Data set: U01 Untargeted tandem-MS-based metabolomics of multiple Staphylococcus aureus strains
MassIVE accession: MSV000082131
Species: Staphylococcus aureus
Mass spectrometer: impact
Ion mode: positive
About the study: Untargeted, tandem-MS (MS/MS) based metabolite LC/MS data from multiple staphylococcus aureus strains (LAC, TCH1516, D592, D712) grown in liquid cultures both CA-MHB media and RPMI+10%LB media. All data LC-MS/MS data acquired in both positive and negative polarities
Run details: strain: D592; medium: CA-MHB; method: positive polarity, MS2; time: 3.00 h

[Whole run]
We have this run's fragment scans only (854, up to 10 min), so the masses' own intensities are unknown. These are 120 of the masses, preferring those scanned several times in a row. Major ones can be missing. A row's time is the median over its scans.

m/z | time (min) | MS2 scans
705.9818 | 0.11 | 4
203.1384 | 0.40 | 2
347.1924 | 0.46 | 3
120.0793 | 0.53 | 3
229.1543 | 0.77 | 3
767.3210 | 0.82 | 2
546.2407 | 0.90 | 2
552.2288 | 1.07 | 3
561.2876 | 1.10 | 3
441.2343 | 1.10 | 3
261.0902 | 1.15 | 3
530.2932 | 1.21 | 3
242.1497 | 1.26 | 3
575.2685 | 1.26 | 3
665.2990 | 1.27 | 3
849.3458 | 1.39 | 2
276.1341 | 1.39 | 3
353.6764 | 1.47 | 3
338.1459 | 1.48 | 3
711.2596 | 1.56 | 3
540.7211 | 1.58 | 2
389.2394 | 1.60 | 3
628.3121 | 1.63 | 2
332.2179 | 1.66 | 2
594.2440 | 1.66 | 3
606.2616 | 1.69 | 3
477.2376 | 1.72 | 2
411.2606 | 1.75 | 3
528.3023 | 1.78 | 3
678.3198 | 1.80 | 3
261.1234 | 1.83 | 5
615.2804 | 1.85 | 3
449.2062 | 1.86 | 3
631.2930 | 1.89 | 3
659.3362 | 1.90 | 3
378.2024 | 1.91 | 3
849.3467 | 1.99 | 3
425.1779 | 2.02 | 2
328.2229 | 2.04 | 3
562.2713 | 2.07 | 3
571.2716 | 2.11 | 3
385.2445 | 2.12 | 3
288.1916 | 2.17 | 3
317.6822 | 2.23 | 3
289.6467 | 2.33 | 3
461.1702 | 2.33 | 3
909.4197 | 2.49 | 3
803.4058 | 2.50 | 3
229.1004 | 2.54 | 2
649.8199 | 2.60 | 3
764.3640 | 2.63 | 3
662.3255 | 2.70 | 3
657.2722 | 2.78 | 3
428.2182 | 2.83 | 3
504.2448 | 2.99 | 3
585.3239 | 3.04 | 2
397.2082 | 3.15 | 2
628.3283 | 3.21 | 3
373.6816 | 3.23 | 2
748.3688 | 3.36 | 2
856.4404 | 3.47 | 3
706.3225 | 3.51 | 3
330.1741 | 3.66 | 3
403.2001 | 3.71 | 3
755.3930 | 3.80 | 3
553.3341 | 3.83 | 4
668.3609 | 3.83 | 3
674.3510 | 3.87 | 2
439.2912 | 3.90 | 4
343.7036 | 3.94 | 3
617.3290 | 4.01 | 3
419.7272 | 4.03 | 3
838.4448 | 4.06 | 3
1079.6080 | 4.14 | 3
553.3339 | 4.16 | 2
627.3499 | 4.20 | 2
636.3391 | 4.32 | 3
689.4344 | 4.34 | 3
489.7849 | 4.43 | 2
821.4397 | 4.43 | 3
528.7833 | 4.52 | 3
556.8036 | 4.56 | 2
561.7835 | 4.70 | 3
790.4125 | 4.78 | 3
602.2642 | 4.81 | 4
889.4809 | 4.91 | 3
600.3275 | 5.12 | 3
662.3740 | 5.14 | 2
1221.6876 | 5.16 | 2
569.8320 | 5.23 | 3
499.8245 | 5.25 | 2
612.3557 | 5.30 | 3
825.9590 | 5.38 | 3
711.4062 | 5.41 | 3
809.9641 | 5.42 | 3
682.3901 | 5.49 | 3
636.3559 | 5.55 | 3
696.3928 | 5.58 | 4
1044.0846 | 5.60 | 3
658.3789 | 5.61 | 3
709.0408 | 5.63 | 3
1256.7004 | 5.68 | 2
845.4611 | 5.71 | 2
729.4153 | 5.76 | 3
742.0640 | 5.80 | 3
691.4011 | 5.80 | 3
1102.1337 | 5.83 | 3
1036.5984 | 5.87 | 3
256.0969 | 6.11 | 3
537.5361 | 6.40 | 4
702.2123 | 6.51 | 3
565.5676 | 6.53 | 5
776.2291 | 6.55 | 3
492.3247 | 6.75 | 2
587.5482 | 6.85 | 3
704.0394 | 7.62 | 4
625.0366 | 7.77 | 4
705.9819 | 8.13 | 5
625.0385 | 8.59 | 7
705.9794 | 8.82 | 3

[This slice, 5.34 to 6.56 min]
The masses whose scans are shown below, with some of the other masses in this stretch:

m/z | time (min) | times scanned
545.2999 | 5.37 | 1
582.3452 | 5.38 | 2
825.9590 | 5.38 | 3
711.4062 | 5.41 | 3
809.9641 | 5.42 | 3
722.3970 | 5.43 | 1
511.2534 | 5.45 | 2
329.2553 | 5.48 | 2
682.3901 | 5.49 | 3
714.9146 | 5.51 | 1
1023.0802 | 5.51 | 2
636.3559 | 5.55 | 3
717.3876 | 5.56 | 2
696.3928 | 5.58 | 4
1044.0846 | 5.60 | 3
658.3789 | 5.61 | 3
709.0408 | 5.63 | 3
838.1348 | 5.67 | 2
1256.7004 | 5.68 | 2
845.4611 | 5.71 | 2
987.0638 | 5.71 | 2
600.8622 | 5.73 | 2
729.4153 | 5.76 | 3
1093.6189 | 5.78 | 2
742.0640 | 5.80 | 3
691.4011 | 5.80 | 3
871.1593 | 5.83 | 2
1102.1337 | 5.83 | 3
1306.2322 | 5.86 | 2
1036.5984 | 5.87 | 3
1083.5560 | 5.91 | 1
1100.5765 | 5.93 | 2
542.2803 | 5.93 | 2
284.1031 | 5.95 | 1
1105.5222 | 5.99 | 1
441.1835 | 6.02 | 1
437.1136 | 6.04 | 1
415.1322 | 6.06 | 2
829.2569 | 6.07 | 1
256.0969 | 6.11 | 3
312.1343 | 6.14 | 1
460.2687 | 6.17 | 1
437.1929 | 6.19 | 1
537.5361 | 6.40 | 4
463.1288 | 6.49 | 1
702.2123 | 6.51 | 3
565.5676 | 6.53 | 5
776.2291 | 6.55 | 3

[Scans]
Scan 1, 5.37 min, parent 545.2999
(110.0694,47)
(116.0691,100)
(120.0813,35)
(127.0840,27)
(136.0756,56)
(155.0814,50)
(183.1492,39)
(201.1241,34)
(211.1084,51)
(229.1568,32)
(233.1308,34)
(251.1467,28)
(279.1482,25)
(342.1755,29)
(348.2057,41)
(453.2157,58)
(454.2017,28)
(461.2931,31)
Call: Small ions: 120.0813 C8H10N+, 116.0691 C5H10NO2+.

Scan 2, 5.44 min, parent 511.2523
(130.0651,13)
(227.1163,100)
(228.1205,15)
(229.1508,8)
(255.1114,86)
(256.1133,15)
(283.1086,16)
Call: Likely formula C27H34N4O6 ([M+H]+, ion C27H35N4O6+).
Peak formulas, by exact mass: 283.1086 C16H15N2O3+; 255.1114 C15H15N2O2+; 227.1163 C14H15N2O+; 130.0651 C9H8N+

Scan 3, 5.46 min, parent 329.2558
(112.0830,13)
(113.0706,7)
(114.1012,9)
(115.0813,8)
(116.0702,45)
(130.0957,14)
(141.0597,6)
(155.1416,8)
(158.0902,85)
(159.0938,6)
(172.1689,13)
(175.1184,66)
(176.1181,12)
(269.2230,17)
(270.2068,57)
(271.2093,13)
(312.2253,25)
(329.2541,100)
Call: Neutral formula C16H32N4O3 ([M+H]+); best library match C10:0 N-Acyl Arginine, SMILES CCCCCCCCCC(=O)NC(CCCN=C(N)N)C(=O)O.
Peak formulas, by exact mass: 329.2541 C16H33N4O3+ (precursor); 312.2253 C16H30N3O3+ loss of NH3; 270.2068 C15H28NO3+ loss of CH5N3; 269.2230 C15H29N2O2+ loss of CH4N2O; 176.1181 C10H14N3+; 175.1184 C6H15N4O2+; 172.1689 C10H22NO+; 158.0902 C6H12N3O2+; 155.1416 C10H19O+; 130.0957 C5H12N3O+; 116.0702 C5H10NO2+; 114.1012 C5H12N3+; 113.0706 C5H9N2O+

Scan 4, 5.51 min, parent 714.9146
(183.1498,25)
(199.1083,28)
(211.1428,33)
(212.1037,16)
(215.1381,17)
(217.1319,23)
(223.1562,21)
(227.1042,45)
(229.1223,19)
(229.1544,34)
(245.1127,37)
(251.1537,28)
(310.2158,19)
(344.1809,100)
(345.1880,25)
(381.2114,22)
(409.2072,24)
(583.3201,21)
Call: No confident match or formula.

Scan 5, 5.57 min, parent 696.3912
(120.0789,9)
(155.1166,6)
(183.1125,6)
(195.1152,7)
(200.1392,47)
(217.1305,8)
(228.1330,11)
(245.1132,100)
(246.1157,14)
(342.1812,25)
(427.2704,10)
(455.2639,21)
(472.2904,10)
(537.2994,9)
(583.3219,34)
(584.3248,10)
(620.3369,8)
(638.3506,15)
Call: Ion formula probably C36H58NO12+. This spectrum alone may not be enough to confirm it.
Peak formulas, by exact mass: 638.3506 C33H52NO11+ loss of C3H6O; 620.3369 C33H50NO10+ loss of C3H8O2; 583.3219 C34H47O8+; 537.2994 C29H45O9+; 472.2904 C24H42NO8+; 455.2639 C24H39O8+; 195.1152 C15H15+

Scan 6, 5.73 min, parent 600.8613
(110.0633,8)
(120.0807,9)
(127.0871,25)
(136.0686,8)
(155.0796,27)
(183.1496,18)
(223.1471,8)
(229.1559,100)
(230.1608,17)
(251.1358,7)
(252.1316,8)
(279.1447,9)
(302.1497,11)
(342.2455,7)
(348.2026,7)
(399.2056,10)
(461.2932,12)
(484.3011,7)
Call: Small ions: 127.0871 C6H11N2O+, 120.0807 C8H10N+.

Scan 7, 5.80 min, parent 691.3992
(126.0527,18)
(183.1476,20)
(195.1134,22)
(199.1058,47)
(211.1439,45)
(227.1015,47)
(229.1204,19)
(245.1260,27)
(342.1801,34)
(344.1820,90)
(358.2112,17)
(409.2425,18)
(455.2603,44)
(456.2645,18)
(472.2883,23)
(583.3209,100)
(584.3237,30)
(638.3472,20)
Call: Unknown.

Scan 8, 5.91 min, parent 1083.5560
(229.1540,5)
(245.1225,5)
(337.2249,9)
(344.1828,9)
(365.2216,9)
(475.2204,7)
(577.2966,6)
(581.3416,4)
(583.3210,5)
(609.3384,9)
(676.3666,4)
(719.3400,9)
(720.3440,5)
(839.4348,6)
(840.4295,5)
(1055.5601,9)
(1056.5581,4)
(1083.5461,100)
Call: Losses from the precursor: CO to 1055.5601.

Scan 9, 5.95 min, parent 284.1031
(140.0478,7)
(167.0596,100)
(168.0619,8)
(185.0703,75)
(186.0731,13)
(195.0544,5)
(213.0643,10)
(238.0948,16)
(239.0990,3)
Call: Tentatively 2-(9H-pyrido[3,4-b]indole-3-carbonylamino)propanoic acid, CC(NC(=O)c1cc2c(cn1)[nH]c1ccccc12)C(=O)O (C15H13N3O3, [M+H]+).
Possible structures for C15H13N3O3 [M+H]+ (probability): 2-(9H-pyrido[3,4-b]indole-3-carbonylamino)propanoic acid, CC(NC(=O)c1cc2c(cn1)[nH]c1ccccc12)C(=O)O, p=0.51; CC(NC(=O)c1nccc2c1[nH]c1ccccc12)C(=O)O (in silico), p=0.08; none of these, p=0.41
Peak formulas, by exact mass: 238.0948 C14H12N3O+ loss of CH2O2; 213.0643 C12H9N2O2+ loss of C3H5NO; 195.0544 C12H7N2O+ loss of C3H7NO2; 185.0703 C11H9N2O+ loss of C4H5NO2; 167.0596 C11H7N2+; 140.0478 C10H6N+

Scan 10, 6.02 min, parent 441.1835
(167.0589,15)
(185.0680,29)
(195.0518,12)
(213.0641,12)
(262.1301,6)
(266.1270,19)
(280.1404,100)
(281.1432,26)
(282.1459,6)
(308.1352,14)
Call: Candidate ion formulas, none certain: C24H29N2O4S+, score 0.14.

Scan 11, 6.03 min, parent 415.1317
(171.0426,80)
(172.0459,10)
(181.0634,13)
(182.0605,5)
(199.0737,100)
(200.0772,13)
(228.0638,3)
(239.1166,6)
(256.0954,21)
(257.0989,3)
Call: nafcillin, C21H22N2O5S, [M+H]+, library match (level 2). SMILES C1(NC(=O)c2c(OCC)ccc3ccccc23)C(=O)N2C1SC(C)(C)C2C(=O)O A positional isomer or stereoisomer could give the same spectrum.
Peak formulas, by exact mass: 256.0954 C15H14NO3+; 239.1166 C15H15N2O+; 182.0605 C12H8NO+

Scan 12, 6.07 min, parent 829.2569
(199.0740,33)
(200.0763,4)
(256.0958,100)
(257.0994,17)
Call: Appears at about the same time as scan 11, and together they fit one molecule, C21H22N2O5S, as [M+H]+ there and [2M+H]+ here. The ion is then C42H45N4O10S2+.

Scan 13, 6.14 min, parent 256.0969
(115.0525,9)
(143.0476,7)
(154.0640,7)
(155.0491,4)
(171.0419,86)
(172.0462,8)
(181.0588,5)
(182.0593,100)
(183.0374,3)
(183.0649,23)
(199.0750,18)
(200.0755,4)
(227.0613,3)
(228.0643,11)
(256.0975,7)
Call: Composition C15H14NO3+; not identified further.
Peak formulas, by exact mass: 256.0975 C15H14NO3+ (precursor); 228.0643 C13H10NO3+ loss of C2H4; 199.0750 C13H11O2+ loss of C2H3NO; 182.0593 C12H8NO+ loss of C3H6O2; 171.0419 C11H7O2+ loss of C4H7NO; 154.0640 C11H8N+; 143.0476 C10H7O+; 115.0525 C9H7+

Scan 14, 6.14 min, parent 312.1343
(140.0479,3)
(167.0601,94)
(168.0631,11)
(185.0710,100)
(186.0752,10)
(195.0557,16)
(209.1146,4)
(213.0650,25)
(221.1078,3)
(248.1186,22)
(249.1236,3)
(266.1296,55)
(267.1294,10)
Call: Tentatively CC(C)C(NC(=O)c1cc2c(cn1)[nH]c1ccccc12)C(=O)O (C17H17N3O3, [M+H]+).
Possible structures for C17H17N3O3 [M+H]+ (probability): CC(C)C(NC(=O)c1cc2c(cn1)[nH]c1ccccc12)C(=O)O, p=0.58; CC(C)C(NC(=O)c1nccc2c1[nH]c1ccccc12)C(=O)O (in silico), p=0.05; none of these, p=0.37
Peak formulas, by exact mass: 266.1296 C16H16N3O+ loss of CH2O2; 248.1186 C16H14N3+ loss of CH2O2 + H2O; 213.0650 C12H9N2O2+ loss of C5H9NO; 195.0557 C12H7N2O+; 185.0710 C11H9N2O+; 167.0601 C11H7N2+

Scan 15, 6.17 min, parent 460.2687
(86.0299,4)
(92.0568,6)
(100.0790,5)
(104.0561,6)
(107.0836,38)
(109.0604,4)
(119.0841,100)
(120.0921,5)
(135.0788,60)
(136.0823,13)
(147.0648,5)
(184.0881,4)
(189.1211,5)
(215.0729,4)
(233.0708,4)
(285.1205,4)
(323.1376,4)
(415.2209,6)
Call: Ion formula probably C26H38NO6+.
Peak formulas, by exact mass: 147.0648 C6H11O4+; 135.0788 C9H11O+; 119.0841 C9H11+; 107.0836 C8H11+

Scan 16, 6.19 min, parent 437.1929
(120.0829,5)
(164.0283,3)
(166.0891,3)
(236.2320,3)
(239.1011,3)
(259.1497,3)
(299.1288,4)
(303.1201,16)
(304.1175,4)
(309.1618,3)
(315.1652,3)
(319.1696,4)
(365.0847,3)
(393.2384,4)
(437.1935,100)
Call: Composition C24H30NaO6+; not identified further. A better scan would help confirm this.

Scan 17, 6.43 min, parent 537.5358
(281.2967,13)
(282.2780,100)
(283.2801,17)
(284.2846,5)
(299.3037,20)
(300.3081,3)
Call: Tentatively N-[2-(hexadecanoylamino)ethyl]hexadecanamide, CCCCCCCCCCCCCCCC(=O)NCCNC(=O)CCCCCCCCCCCCCCC or a related isomer (C34H68N2O2, [M+H]+).
Peak formulas, by exact mass: 299.3037 C18H39N2O+; 282.2780 C18H36NO+

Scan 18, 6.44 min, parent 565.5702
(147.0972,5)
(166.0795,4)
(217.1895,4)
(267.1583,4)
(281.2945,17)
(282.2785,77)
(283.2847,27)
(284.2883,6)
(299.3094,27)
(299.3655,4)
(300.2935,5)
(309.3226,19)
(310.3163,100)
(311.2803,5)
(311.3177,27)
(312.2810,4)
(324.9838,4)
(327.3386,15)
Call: Composition C36H73N2O2+; not identified further. A better scan would help confirm this.

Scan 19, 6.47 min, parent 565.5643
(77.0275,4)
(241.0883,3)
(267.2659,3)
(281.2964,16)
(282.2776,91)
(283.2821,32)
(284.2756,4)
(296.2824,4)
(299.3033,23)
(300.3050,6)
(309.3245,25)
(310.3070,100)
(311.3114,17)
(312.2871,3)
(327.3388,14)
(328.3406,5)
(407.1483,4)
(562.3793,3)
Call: [M+H]+ of C36H72N2O2; probably N-[2-(hexadecanoylamino)ethyl]octadecanamide, CCCCCCCCCCCCCCCCCC(=O)NCCNC(=O)CCCCCCCCCCCCCCC or a near isomer. Likely class: Fatty Acyls.
Peak formulas, by exact mass: 310.3070 C20H40NO+; 309.3245 C20H41N2+; 299.3033 C18H39N2O+; 282.2776 C18H36NO+

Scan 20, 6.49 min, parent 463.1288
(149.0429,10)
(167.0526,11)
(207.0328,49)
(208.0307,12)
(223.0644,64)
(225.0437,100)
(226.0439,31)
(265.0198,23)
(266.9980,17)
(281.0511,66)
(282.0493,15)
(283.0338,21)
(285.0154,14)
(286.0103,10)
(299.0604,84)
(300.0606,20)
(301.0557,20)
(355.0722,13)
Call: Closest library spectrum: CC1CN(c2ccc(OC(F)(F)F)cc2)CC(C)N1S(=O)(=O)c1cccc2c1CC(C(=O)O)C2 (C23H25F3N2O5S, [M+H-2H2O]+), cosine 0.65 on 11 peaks; too weak to name it.

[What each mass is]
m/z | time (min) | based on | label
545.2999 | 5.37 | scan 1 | not assigned
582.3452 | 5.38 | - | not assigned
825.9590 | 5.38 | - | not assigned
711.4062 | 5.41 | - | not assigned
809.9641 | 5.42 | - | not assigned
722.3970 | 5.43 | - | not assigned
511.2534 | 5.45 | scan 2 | probably C27H34N4O6 [M+H]+
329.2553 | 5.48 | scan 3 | putatively C10:0 N-Acyl Arginine, C16H32N4O3 [M+H]+
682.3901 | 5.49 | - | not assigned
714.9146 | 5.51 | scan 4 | not assigned
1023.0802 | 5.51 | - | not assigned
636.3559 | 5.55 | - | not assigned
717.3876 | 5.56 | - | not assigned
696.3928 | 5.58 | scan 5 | tentatively C36H58NO12+
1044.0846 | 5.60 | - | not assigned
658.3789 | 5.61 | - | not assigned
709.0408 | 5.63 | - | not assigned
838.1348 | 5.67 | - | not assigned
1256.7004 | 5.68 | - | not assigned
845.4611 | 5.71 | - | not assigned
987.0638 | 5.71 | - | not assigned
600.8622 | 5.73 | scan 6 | not assigned
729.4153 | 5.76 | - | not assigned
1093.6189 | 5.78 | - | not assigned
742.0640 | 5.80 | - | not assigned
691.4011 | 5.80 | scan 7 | not assigned
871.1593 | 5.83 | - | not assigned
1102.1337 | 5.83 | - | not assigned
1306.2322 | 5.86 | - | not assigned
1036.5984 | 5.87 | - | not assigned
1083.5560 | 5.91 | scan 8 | not assigned
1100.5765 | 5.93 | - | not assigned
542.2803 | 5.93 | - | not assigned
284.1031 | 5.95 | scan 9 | tentatively 2-(9H-pyrido[3,4-b]indole-3-carbonylamino)propanoic acid, C15H13N3O3 [M+H]+
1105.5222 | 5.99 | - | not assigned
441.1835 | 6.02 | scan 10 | not assigned
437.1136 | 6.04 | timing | probably [M+Na]+ of the molecule that gives 415.1322 (putatively nafcillin)
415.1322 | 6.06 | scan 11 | putatively nafcillin, C21H22N2O5S [M+H]+
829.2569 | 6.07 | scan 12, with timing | probably [2M+H]+ of the molecule that gives 415.1322 (putatively nafcillin)
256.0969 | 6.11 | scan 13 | C15H14NO3+
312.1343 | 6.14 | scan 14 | tentatively CC(C)C(NC(=O)c1cc2c(cn1)[nH]c1ccccc12)C(=O)O, C17H17N3O3 [M+H]+
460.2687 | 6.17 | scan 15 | tentatively C26H38NO6+
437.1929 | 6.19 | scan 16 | probably C24H30NaO6+
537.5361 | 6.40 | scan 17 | tentatively N-[2-(hexadecanoylamino)ethyl]hexadecanamide or an isomer, C34H68N2O2 [M+H]+, usually a lab contaminant
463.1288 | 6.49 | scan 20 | not assigned
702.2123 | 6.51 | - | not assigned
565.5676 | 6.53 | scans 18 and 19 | likely N-[2-(hexadecanoylamino)ethyl]octadecanamide or an isomer, C36H72N2O2 [M+H]+, usually a lab contaminant
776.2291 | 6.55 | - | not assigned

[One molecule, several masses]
- At 6.06 min, 3 masses probably come from one molecule, putatively nafcillin (C21H22N2O5S): 415.1322 [M+H]+, 437.1136 [M+Na]+ and 829.2569 [2M+H]+.